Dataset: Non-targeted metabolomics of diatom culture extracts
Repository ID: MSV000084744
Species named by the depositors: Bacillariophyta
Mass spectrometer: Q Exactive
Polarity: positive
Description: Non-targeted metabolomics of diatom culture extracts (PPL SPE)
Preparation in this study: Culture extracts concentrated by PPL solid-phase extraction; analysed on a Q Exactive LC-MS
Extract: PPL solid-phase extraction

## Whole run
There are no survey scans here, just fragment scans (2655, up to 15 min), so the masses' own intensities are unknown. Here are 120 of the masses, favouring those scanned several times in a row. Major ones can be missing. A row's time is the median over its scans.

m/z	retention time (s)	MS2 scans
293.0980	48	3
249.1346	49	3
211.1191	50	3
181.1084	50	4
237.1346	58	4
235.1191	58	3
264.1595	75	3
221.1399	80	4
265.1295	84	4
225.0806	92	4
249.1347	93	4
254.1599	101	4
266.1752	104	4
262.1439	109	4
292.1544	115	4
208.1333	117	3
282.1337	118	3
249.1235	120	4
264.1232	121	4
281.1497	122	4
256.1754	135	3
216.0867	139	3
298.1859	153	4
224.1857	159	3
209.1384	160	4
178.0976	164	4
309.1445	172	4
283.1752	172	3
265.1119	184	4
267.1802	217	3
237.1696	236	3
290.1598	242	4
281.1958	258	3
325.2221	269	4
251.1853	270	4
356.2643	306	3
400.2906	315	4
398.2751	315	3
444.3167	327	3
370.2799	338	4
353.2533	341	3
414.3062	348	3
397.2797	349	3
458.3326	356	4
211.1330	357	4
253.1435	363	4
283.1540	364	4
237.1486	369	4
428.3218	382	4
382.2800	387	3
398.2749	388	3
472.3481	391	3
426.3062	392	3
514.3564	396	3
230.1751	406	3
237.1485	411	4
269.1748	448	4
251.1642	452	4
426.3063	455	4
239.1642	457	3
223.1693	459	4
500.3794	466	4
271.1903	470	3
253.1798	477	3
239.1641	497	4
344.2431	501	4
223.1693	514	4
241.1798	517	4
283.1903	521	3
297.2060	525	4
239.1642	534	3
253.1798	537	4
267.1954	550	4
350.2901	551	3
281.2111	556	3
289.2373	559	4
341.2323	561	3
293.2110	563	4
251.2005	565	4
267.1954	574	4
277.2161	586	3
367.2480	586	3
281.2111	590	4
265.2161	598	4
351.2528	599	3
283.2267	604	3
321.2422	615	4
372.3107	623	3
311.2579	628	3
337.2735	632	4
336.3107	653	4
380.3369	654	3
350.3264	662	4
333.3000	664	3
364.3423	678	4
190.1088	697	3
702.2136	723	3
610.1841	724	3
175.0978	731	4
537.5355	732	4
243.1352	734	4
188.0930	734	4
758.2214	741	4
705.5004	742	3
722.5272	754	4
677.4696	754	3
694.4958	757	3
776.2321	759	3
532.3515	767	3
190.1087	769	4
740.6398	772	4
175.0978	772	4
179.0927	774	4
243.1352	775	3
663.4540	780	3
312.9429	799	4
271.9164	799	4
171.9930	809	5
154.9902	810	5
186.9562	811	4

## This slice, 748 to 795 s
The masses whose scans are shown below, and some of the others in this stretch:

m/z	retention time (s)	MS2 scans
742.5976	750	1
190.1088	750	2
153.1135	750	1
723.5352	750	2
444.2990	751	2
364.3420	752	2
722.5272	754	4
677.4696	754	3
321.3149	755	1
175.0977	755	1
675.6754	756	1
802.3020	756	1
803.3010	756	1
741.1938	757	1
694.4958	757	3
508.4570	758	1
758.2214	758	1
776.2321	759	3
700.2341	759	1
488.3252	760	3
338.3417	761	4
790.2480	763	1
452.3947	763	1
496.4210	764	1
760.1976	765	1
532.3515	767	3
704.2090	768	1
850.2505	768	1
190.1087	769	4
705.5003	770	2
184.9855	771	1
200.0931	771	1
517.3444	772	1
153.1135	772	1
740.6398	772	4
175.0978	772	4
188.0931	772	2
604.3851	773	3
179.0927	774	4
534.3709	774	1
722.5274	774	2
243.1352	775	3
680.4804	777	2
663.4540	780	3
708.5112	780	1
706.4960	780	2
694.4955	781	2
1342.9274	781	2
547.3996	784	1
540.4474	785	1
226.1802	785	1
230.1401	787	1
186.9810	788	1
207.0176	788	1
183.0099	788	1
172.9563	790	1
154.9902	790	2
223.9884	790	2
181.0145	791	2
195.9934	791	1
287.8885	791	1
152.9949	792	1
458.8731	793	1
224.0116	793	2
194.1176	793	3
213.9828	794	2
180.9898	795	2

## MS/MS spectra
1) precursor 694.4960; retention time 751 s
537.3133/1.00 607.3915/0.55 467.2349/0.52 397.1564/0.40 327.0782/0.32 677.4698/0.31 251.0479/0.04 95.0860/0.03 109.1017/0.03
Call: Ion formula probably C43H69NO4P+.
Peak assignments: 251.0479 C12H12O4P+; 327.0782 C18H16O4P+; 397.1564 C23H26O4P+; 467.2349 C28H36O4P+; 537.3133 C33H46O4P+ (C10H23N lost); 607.3915 C38H56O4P+ (C5H13N lost); 677.4698 C43H66O4P+ (NH3 lost)

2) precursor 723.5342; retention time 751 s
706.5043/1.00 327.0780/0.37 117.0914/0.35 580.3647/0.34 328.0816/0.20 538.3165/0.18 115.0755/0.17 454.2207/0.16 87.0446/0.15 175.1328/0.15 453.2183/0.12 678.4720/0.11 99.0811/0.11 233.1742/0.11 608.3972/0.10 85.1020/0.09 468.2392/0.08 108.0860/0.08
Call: Low-mass fragments fit 117.0914 C6H13O2+, 115.0755 C6H11O2+, 99.0811 C6H11O+, 87.0446 C4H7O2+. No formula scored well. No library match.

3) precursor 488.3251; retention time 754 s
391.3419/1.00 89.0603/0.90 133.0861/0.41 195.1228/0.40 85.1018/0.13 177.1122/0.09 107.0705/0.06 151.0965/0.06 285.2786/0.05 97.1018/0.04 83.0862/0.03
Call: Likely CCCCCCCCCCCCCCOCCOCCOCCOCCOS(=O)(=O)O or a close isomer (C22H46O8S, [M+NH4]+). Likely class: Organic sulfuric acids and derivatives.
Peak assignments: 85.1018 C6H13+; 89.0603 C4H9O2+; 97.1018 C7H13+; 107.0705 C4H11O3+; 133.0861 C6H13O3+; 151.0965 C6H15O4+; 177.1122 C8H17O4+; 195.1228 C8H19O5+; 285.2786 C18H37O2+; 391.3419 C22H47O5+ (H3NO3S lost)

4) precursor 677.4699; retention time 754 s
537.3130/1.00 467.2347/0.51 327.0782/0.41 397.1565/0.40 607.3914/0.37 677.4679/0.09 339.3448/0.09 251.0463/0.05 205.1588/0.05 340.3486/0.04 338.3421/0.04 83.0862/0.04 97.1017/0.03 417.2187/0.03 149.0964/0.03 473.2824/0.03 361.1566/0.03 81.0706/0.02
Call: Ion formula probably C43H66O4P+.
Peak assignments: 205.1588 C14H21O+; 251.0463 C12H12O4P+; 327.0782 C18H16O4P+; 397.1565 C23H26O4P+; 467.2347 C28H36O4P+; 537.3130 C33H46O4P+ (C10H20 lost); 607.3914 C38H56O4P+ (C5H10 lost); 677.4679 C43H66O4P+ (precursor)
Chance of each structure for C43H65O4P [M+H]+: CCC(C)(C)c1ccc(OP(=O)(Oc2ccc(C(C)(C)CC)cc2C(C)(C)CC)Oc2ccc(C(C)(C)CC)cc2C(C)(C)CC)cc1 (in silico), p=0.17; not listed, p=0.83

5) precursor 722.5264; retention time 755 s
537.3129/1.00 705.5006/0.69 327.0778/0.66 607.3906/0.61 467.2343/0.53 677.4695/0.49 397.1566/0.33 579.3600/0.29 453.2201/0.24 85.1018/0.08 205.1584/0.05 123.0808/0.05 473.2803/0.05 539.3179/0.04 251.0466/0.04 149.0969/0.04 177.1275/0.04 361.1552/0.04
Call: Precursor loses NH3 to 705.5006, C2H7N to 677.4695. Low-mass fragments fit 85.1018 C6H13+. Formula candidates: C47H68N3O3+ 0.38. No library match.

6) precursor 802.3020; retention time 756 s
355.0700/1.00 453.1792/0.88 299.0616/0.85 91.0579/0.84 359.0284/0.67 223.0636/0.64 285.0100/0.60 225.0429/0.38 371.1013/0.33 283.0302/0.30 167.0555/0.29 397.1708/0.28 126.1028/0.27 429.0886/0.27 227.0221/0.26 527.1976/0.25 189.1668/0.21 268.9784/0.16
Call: Likely siloxane background ion.

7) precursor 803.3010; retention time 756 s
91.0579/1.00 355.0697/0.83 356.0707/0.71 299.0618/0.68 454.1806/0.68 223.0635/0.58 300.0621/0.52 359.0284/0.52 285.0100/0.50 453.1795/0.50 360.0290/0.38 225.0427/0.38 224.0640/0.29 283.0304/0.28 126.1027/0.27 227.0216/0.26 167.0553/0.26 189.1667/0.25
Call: Low-mass fragments fit 126.1027 C6H12N3+. No formula scored well. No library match.

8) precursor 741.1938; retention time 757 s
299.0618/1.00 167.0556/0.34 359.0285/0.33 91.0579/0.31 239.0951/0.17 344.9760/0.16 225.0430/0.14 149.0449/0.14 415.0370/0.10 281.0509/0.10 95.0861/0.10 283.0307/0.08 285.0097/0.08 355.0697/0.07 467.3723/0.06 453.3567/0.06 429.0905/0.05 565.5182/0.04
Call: Low-mass fragments fit 149.0449 C5H9O5+, 95.0861 C7H11+. No formula scored well. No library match.

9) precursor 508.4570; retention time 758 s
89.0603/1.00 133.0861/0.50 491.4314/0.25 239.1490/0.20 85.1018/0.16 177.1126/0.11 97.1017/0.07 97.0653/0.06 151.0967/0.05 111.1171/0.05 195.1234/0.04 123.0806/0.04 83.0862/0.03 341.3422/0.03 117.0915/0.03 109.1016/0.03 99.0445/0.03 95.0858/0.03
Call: [M+NH4]+ of C28H58O6; a weak lead is 2-[2-[2-[2-(2-octadecoxyethoxy)ethoxy]ethoxy]ethoxy]ethanol, CCCCCCCCCCCCCCCCCCOCCOCCOCCOCCOCCO or something close to it. Likely class: Organooxygen compounds.
Peak assignments: 85.1018 C6H13+; 97.0653 C6H9O+; 97.1017 C7H13+; 111.1171 C8H15+; 151.0967 C6H15O4+; 239.1490 C10H23O6+; 491.4314 C28H59O6+ (NH3 lost)

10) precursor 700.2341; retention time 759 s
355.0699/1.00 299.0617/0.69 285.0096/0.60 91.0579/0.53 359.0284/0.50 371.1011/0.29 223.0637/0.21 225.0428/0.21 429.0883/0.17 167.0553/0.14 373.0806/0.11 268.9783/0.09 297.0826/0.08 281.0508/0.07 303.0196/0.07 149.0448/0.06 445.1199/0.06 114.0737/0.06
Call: Likely siloxane background ion.

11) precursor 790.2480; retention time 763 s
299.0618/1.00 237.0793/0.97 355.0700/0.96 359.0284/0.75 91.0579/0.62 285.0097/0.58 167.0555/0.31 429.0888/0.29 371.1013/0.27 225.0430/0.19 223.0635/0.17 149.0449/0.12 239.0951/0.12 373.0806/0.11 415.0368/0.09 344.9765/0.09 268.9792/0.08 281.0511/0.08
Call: Likely siloxane background ion.

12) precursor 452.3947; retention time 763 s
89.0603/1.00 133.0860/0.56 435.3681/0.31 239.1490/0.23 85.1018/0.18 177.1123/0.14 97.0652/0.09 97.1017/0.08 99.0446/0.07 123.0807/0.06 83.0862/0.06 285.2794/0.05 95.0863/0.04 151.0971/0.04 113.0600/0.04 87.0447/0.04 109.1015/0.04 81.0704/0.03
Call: [M+NH4]+ of C24H50O6; a weak lead is CCCCCCCCCCCCCCOCCOCCOCCOCCOCCO or something close to it. Likely class: Organooxygen compounds.
Peak assignments: 83.0862 C6H11+; 85.1018 C6H13+; 95.0863 C7H11+; 97.0652 C6H9O+; 97.1017 C7H13+; 99.0446 C5H7O2+; 151.0971 C6H15O4+; 239.1490 C10H23O6+; 435.3681 C24H51O6+ (NH3 lost)
Chance of each structure for C24H50O6 [M+NH4]+: CCCCCCCCCCCCCCOCCOCCOCCOCCOCCO, p=0.11; not listed, p=0.89

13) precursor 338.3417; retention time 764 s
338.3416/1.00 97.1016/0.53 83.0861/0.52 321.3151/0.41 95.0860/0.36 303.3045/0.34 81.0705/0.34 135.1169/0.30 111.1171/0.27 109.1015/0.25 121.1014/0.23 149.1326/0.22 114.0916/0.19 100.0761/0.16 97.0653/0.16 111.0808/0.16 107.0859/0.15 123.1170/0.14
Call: Likely formula C22H43NO ([M+H]+, ion C22H44NO+). Likely class: Fatty Acyls.
Peak assignments: 81.0705 C6H9+; 83.0861 C6H11+; 95.0860 C7H11+; 97.0653 C6H9O+; 97.1016 C7H13+; 100.0761 C5H10NO+; 107.0859 C8H11+; 109.1015 C8H13+; 111.0808 C7H11O+; 111.1171 C8H15+; 114.0916 C6H12NO+; 123.1170 C9H15+; 135.1169 C10H15+; 149.1326 C11H17+; 303.3045 C22H39+ (H2O + NH3 lost); 321.3151 C22H41O+ (NH3 lost); 338.3416 C22H44NO+ (precursor)

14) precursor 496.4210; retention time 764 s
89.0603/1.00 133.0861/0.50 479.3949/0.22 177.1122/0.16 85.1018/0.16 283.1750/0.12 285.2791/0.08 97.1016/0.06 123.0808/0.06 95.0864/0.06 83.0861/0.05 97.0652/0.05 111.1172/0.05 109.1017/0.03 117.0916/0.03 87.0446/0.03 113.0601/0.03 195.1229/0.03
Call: [M+NH4]+ of C26H54O7; a weak lead is 3,6,9,12,15,18-Hexaoxadotriacontan-1-ol, CCCCCCCCCCCCCCOCCOCCOCCOCCOCCOCCO or something close to it.
Peak assignments: 83.0861 C6H11+; 85.1018 C6H13+; 95.0864 C7H11+; 97.0652 C6H9O+; 97.1016 C7H13+; 111.1172 C8H15+; 283.1750 C12H27O7+; 479.3949 C26H55O7+ (NH3 lost)
Chance of each structure for C26H54O7 [M+NH4]+: 3,6,9,12,15,18-Hexaoxadotriacontan-1-ol, CCCCCCCCCCCCCCOCCOCCOCCOCCOCCOCCO, p=0.35; not listed, p=0.65

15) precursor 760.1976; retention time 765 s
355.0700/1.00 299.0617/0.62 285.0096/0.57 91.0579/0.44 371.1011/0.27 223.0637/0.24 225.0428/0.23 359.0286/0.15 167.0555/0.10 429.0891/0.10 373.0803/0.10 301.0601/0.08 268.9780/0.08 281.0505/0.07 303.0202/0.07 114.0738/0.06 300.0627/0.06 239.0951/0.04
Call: Likely siloxane background ion.

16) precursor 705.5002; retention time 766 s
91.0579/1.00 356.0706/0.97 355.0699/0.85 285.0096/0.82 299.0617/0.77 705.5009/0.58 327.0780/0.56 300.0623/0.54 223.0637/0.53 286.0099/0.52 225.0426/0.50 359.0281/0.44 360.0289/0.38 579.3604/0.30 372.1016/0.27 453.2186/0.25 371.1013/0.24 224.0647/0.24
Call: Ion formula probably C45H70O4P+. This scan alone may not settle the call. Much of the strong signal is not assigned to this ion.

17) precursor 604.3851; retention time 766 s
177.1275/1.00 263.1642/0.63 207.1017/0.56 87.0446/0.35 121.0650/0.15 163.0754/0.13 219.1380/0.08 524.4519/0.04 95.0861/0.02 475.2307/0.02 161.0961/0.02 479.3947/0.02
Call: [M+NH4]+ of C34H50O8, probably Cc1cc(CCC(=O)OCCOCCOCCOC(=O)CCc2cc(C)c(O)c(C(C)(C)C)c2)cc(C(C)(C)C)c1O. Likely class: Benzene and substituted derivatives.
Peak assignments: 87.0446 C4H7O2+; 121.0650 C8H9O+; 163.0754 C10H11O2+; 177.1275 C12H17O+; 207.1017 C12H15O3+; 219.1380 C14H19O2+; 263.1642 C16H23O3+
Chance of each structure for C34H50O8 [M+NH4]+: Cc1cc(CCC(=O)OCCOCCOCCOC(=O)CCc2cc(C)c(O)c(C(C)(C)C)c2)cc(C(C)(C)C)c1O, p=0.84; not listed, p=0.16

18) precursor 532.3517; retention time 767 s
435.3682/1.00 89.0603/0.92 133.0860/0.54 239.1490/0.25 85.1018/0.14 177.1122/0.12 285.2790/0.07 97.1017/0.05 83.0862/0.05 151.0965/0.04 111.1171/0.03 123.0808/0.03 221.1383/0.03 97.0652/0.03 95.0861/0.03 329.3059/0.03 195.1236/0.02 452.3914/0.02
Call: [M+NH4]+ of C24H50O9S; a weak lead is CCCCCCCCCCCCCCOCCOCCOCCOCCOCCOS(=O)(=O)O or something close to it. Likely class: Organic sulfuric acids and derivatives.
Peak assignments: 83.0862 C6H11+; 85.1018 C6H13+; 89.0603 C4H9O2+; 97.1017 C7H13+; 133.0860 C6H13O3+; 177.1122 C8H17O4+; 239.1490 C10H23O6+; 285.2790 C18H37O2+; 435.3682 C24H51O6+ (H3NO3S lost)

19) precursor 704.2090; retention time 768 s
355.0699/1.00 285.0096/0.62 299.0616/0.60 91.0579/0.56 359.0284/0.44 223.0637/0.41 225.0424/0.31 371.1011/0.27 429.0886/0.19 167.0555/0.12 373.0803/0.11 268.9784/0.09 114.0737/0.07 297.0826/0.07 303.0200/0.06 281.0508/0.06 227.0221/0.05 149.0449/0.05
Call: Likely siloxane background ion.

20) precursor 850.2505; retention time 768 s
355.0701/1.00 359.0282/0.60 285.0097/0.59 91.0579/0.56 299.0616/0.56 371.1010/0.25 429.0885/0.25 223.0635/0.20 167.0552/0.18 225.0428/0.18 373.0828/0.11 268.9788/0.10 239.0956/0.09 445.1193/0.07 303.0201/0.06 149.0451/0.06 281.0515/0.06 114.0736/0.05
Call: Likely siloxane background ion.

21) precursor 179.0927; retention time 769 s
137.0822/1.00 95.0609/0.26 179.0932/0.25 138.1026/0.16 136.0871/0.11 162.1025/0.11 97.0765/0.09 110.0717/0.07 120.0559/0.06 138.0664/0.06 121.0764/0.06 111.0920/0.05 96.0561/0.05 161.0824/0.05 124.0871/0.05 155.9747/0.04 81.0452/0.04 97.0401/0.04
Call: Likely formula C8H10N4O ([M+H]+, ion C8H11N4O+).
Peak assignments: 81.0452 C4H5N2+ (C4H6N2O lost); 95.0609 C5H7N2+ (C3H4N2O lost); 96.0561 C4H6N3+ (C4H5NO lost); 97.0401 C4H5N2O+ (C4H6N2 lost); 97.0765 C5H9N2+ (C3H2N2O lost); 110.0717 C5H8N3+ (C3H3NO lost); 111.0920 C6H11N2+ (C2N2O lost); 120.0559 C6H6N3+ (C2H5NO lost); 121.0764 C7H9N2+ (CH2N2O lost); 124.0871 C6H10N3+ (C2HNO lost); 136.0871 C7H10N3+ (HNCO lost); 137.0822 C6H9N4+ (C2H2O lost); 138.0664 C6H8N3O+ (C2H3N lost); 161.0824 C8H9N4+ (H2O lost); 179.0932 C8H11N4O+ (precursor)

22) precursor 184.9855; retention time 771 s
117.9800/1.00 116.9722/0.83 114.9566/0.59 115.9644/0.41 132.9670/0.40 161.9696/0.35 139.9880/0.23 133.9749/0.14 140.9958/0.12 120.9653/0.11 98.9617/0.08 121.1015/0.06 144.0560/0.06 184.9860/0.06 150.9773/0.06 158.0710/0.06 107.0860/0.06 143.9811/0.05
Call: Likely inorganic or metal-containing ion.

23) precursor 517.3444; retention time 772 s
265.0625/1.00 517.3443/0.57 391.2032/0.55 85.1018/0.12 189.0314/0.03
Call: Ion formula probably C31H50O4P+. Likely class: Organic phosphoric acids and derivatives.
Peak assignments: 85.1018 C6H13+; 265.0625 C13H14O4P+; 391.2032 C22H32O4P+ (C9H18 lost); 517.3443 C31H50O4P+ (precursor)

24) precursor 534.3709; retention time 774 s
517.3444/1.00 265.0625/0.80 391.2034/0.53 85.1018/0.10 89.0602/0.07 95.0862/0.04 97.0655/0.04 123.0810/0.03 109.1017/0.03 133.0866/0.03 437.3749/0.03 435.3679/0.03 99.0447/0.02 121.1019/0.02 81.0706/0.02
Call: Ion formula probably C31H53NO4P+.
Peak assignments: 85.1018 C6H13+; 265.0625 C13H14O4P+; 391.2034 C22H32O4P+ (C9H21N lost); 517.3444 C31H50O4P+ (NH3 lost)

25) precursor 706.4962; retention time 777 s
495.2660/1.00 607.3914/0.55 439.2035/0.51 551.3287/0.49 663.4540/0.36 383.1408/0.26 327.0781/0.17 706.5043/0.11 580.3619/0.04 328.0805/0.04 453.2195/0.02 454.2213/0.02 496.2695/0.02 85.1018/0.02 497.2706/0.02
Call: Formula candidates: C44H69NO4P+ 0.16. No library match.

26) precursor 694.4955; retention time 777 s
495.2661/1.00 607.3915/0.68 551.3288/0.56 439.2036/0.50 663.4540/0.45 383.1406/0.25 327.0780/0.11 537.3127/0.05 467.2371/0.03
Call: Precursor loses CH5N to 663.4540. Formula candidates: C43H69NO4P+ 0.24. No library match.

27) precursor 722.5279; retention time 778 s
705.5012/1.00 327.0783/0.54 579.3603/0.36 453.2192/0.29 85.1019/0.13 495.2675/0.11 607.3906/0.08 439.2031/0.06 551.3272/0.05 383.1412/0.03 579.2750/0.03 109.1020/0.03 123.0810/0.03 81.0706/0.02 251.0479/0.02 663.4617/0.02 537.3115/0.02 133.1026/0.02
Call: Ion formula probably C45H73NO4P+.
Peak assignments: 85.1019 C6H13+; 327.0783 C18H16O4P+; 439.2031 C26H32O4P+; 453.2192 C27H34O4P+; 495.2675 C30H40O4P+; 579.3603 C36H52O4P+ (C9H21N lost); 607.3906 C38H56O4P+ (C7H17N lost); 705.5012 C45H70O4P+ (NH3 lost)
Chance of each structure for C45H69O4P [M+NH4]+: tris(4-nonylphenyl) phosphate, CCCCCCCCCc1ccc(OP(=O)(Oc2ccc(CCCCCCCCC)cc2)Oc2ccc(CCCCCCCCC)cc2)cc1, p=0.20; tris(2-nonylphenyl) phosphate, CCCCCCCCCc1ccccc1OP(=O)(Oc1ccccc1CCCCCCCCC)Oc1ccccc1CCCCCCCCC, p=0.05; (3-nonylphenyl) bis(4-nonylphenyl) phosphate, CCCCCCCCCc1ccc(OP(=O)(Oc2ccc(CCCCCCCCC)cc2)Oc2cccc(CCCCCCCCC)c2)cc1, p=0.03; CC(C)CCCCCCc1ccc(OP(=O)(Oc2ccc(CCCCCCC(C)C)cc2)Oc2ccc(CCCCCCC(C)C)cc2)cc1 (in silico), p=0.03; not listed, p=0.69

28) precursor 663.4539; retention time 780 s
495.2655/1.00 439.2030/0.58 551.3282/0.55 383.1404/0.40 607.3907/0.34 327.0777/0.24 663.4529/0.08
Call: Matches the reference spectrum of Tris(2,4-di-tert-butylphenyl)phosphate. Formula C42H63O4P, ion [M+H]+, structure CC(C)(C)c1ccc(OP(=O)(Oc2ccc(C(C)(C)C)cc2C(C)(C)C)Oc2ccc(C(C)(C)C)cc2C(C)(C)C)c(C(C)(C)C)c1.
Peak assignments: 383.1404 C22H24O4P+; 439.2030 C26H32O4P+; 495.2655 C30H40O4P+ (C12H24 lost); 551.3282 C34H48O4P+ (C8H16 lost); 607.3907 C38H56O4P+ (C4H8 lost); 663.4529 C42H64O4P+ (precursor)

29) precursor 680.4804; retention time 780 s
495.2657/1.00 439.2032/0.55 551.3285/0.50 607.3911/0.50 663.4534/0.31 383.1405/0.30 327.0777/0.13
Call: Elutes with scan 28, and the two masses fit one molecule, C42H63O4P, as [M+H]+ there and [M+NH4]+ here. Tentatively Tris(2,4-di-tert-butylphenyl)phosphate, CC(C)(C)c1ccc(OP(=O)(Oc2ccc(C(C)(C)C)cc2C(C)(C)C)Oc2ccc(C(C)(C)C)cc2C(C)(C)C)c(C(C)(C)C)c1 (C42H63O4P, [M+NH4]+). Likely class: Organic phosphoric acids and derivatives.
Peak assignments: 383.1405 C22H24O4P+; 439.2032 C26H32O4P+; 495.2657 C30H40O4P+ (C12H27N lost); 551.3285 C34H48O4P+ (C8H19N lost); 607.3911 C38H56O4P+ (C4H11N lost); 663.4534 C42H64O4P+ (NH3 lost)
Chance of each structure for C42H63O4P [M+NH4]+: Tris(2,4-di-tert-butylphenyl)phosphate, CC(C)(C)c1ccc(OP(=O)(Oc2ccc(C(C)(C)C)cc2C(C)(C)C)Oc2ccc(C(C)(C)C)cc2C(C)(C)C)c(C(C)(C)C)c1, p=0.53; not listed, p=0.47

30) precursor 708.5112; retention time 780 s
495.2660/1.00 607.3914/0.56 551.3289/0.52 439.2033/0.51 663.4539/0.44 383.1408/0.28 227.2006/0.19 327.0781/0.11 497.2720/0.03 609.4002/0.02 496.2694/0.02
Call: Precursor loses C2H7N to 663.4539. Formula candidates: C44H71NO4P+ 0.17. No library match.

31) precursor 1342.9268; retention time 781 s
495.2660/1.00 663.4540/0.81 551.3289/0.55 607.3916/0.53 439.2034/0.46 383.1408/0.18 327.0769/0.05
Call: Comes out with scan 28, and together they fit one molecule, C42H63O4P, as [M+H]+ there and [2M+NH4]+ here. That would make the ion C84H130NO8P2+.

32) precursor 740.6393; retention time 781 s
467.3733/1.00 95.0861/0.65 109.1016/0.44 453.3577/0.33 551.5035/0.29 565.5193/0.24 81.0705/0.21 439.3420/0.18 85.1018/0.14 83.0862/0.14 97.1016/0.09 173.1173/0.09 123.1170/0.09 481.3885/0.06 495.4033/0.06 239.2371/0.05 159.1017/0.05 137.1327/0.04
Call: Ion formula probably C44H86NO7+.
Peak assignments: 81.0705 C6H9+; 83.0862 C6H11+; 85.1018 C6H13+; 95.0861 C7H11+; 97.1016 C7H13+; 109.1016 C8H13+; 123.1170 C9H15+; 137.1327 C10H17+; 159.1017 C8H15O3+; 173.1173 C9H17O3+; 239.2371 C16H31O+; 439.3420 C26H47O5+; 453.3577 C27H49O5+; 467.3733 C28H51O5+; 481.3885 C29H53O5+; 551.5035 C35H67O4+ (C9H19NO3 lost); 565.5193 C36H69O4+ (C8H17NO3 lost)

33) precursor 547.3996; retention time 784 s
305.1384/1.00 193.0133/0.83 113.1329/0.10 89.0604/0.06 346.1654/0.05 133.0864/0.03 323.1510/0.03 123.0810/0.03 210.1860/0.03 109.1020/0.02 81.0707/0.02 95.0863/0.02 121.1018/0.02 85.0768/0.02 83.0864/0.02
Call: Likely formula C33H54O6 ([M+H]+, ion C33H55O6+). Likely class: Benzene and substituted derivatives.
Peak assignments: 113.1329 C8H17+; 193.0133 C9H5O5+; 305.1384 C17H21O5+

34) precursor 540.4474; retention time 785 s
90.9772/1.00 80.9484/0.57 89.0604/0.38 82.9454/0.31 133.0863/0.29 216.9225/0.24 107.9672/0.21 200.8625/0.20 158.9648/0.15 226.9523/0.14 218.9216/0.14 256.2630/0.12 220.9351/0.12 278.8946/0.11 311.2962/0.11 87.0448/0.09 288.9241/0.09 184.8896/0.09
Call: Ion formula probably C28H62NO8+. Much of the strong signal is not assigned to this ion.

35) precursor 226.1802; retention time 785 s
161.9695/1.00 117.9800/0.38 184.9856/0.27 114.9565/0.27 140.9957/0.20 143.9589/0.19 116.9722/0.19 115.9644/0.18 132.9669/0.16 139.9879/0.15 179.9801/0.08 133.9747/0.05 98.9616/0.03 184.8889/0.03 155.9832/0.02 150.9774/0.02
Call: Ion formula probably C13H24NO2+. This spectrum alone may not be enough to confirm it. Much of the strong signal is not assigned to this ion.

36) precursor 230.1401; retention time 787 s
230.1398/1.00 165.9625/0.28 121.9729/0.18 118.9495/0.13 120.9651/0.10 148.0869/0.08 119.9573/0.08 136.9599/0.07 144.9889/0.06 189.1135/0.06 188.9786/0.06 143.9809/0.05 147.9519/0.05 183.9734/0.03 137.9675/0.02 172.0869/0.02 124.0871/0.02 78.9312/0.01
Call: Ion formula probably C12H16N5+. This spectrum alone may not be enough to confirm it.

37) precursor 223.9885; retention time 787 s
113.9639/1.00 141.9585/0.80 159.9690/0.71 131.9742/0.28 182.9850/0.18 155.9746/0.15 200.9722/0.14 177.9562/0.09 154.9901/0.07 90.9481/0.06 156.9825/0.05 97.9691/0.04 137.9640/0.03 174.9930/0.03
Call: Likely inorganic or metal-containing ion.

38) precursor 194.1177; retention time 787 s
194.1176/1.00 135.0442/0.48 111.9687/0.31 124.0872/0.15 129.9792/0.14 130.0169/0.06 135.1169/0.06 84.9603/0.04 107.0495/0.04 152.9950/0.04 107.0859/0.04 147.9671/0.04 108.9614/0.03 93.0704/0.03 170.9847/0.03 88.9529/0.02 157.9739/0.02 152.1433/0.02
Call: Composition C11H16NO2+; not identified further.

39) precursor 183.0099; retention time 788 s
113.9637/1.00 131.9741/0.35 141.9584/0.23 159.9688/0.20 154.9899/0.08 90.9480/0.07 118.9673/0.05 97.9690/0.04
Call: Likely inorganic or metal-containing ion.

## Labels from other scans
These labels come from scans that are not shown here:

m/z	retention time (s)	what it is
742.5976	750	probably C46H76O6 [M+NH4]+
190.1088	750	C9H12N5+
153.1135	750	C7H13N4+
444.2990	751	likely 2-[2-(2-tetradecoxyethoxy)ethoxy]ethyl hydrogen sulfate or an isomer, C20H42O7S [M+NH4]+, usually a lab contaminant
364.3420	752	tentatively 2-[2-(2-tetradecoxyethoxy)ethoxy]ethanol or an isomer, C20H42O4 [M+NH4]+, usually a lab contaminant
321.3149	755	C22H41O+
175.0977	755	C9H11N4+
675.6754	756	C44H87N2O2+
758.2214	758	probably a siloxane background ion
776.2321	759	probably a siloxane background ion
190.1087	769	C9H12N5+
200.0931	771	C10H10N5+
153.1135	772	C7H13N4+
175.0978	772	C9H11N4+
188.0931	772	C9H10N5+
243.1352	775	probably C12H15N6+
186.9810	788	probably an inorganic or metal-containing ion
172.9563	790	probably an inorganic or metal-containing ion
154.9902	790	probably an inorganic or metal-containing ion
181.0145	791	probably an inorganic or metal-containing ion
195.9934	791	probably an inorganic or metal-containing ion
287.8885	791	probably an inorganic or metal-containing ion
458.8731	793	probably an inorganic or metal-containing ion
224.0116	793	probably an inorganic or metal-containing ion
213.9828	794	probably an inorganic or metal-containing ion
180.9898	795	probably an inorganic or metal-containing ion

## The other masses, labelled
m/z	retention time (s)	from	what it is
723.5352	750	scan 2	no label
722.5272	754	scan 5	no label
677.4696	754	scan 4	tentatively C43H66O4P+
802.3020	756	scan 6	probably a siloxane background ion
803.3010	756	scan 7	no label
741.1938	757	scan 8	no label
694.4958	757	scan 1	tentatively C43H69NO4P+
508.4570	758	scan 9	tentatively 2-[2-[2-[2-(2-octadecoxyethoxy)ethoxy]ethoxy]ethoxy]ethanol or an isomer, C28H58O6 [M+NH4]+, usually a lab contaminant
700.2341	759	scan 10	probably a siloxane background ion
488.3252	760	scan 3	likely CCCCCCCCCCCCCCOCCOCCOCCOCCOS(=O)(=O)O or an isomer, C22H46O8S [M+NH4]+, usually a lab contaminant
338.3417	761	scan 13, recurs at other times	probably C22H43NO [M+H]+ (perhaps background, or a peak's tail)
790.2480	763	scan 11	probably a siloxane background ion
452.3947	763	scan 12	tentatively CCCCCCCCCCCCCCOCCOCCOCCOCCOCCO or an isomer, C24H50O6 [M+NH4]+, usually a lab contaminant
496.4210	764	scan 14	tentatively 3,6,9,12,15,18-Hexaoxadotriacontan-1-ol or an isomer, C26H54O7 [M+NH4]+, usually a lab contaminant
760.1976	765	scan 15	probably a siloxane background ion
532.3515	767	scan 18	tentatively CCCCCCCCCCCCCCOCCOCCOCCOCCOCCOS(=O)(=O)O or an isomer, C24H50O9S [M+NH4]+, usually a lab contaminant
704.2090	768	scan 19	probably a siloxane background ion
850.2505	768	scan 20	probably a siloxane background ion
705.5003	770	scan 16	tentatively C45H70O4P+ (the spectrum may be mixed)
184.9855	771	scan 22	probably an inorganic or metal-containing ion
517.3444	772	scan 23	tentatively C31H50O4P+
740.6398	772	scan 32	tentatively C44H86NO7+
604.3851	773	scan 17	likely Cc1cc(CCC(=O)OCCOCCOCCOC(=O)CCc2cc(C)c(O)c(C(C)(C)C)c2)cc(C(C)(C)C)c1O, C34H50O8 [M+NH4]+, usually a lab contaminant
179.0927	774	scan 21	probably C8H10N4O [M+H]+
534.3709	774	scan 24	tentatively C31H53NO4P+
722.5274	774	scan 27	tentatively C45H73NO4P+
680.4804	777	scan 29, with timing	probably [M+NH4]+ of the molecule that gives 663.4540 (putatively Tris(2,4-di-tert-butylphenyl)phosphate), usually a lab contaminant
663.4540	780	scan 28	putatively Tris(2,4-di-tert-butylphenyl)phosphate, C42H63O4P [M+H]+, usually a lab contaminant
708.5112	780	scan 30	no label
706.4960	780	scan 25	no label
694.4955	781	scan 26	no label
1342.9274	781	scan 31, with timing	probably [2M+NH4]+ of the molecule that gives 663.4540 (putatively Tris(2,4-di-tert-butylphenyl)phosphate), usually a lab contaminant
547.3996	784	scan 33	probably C33H54O6 [M+H]+
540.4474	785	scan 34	tentatively C28H62NO8+ (the spectrum may be mixed)
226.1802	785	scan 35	tentatively C13H24NO2+ (the spectrum may be mixed)
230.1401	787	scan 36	tentatively C12H16N5+
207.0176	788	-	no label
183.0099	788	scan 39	probably an inorganic or metal-containing ion
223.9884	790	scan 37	probably an inorganic or metal-containing ion
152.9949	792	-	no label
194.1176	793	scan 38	probably C11H16NO2+

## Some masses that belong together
- At 780 s, 3 masses probably come from one molecule, putatively Tris(2,4-di-tert-butylphenyl)phosphate (C42H63O4P), usually a lab contaminant: 663.4540 [M+H]+, 680.4804 [M+NH4]+ and 1342.9274 [2M+NH4]+.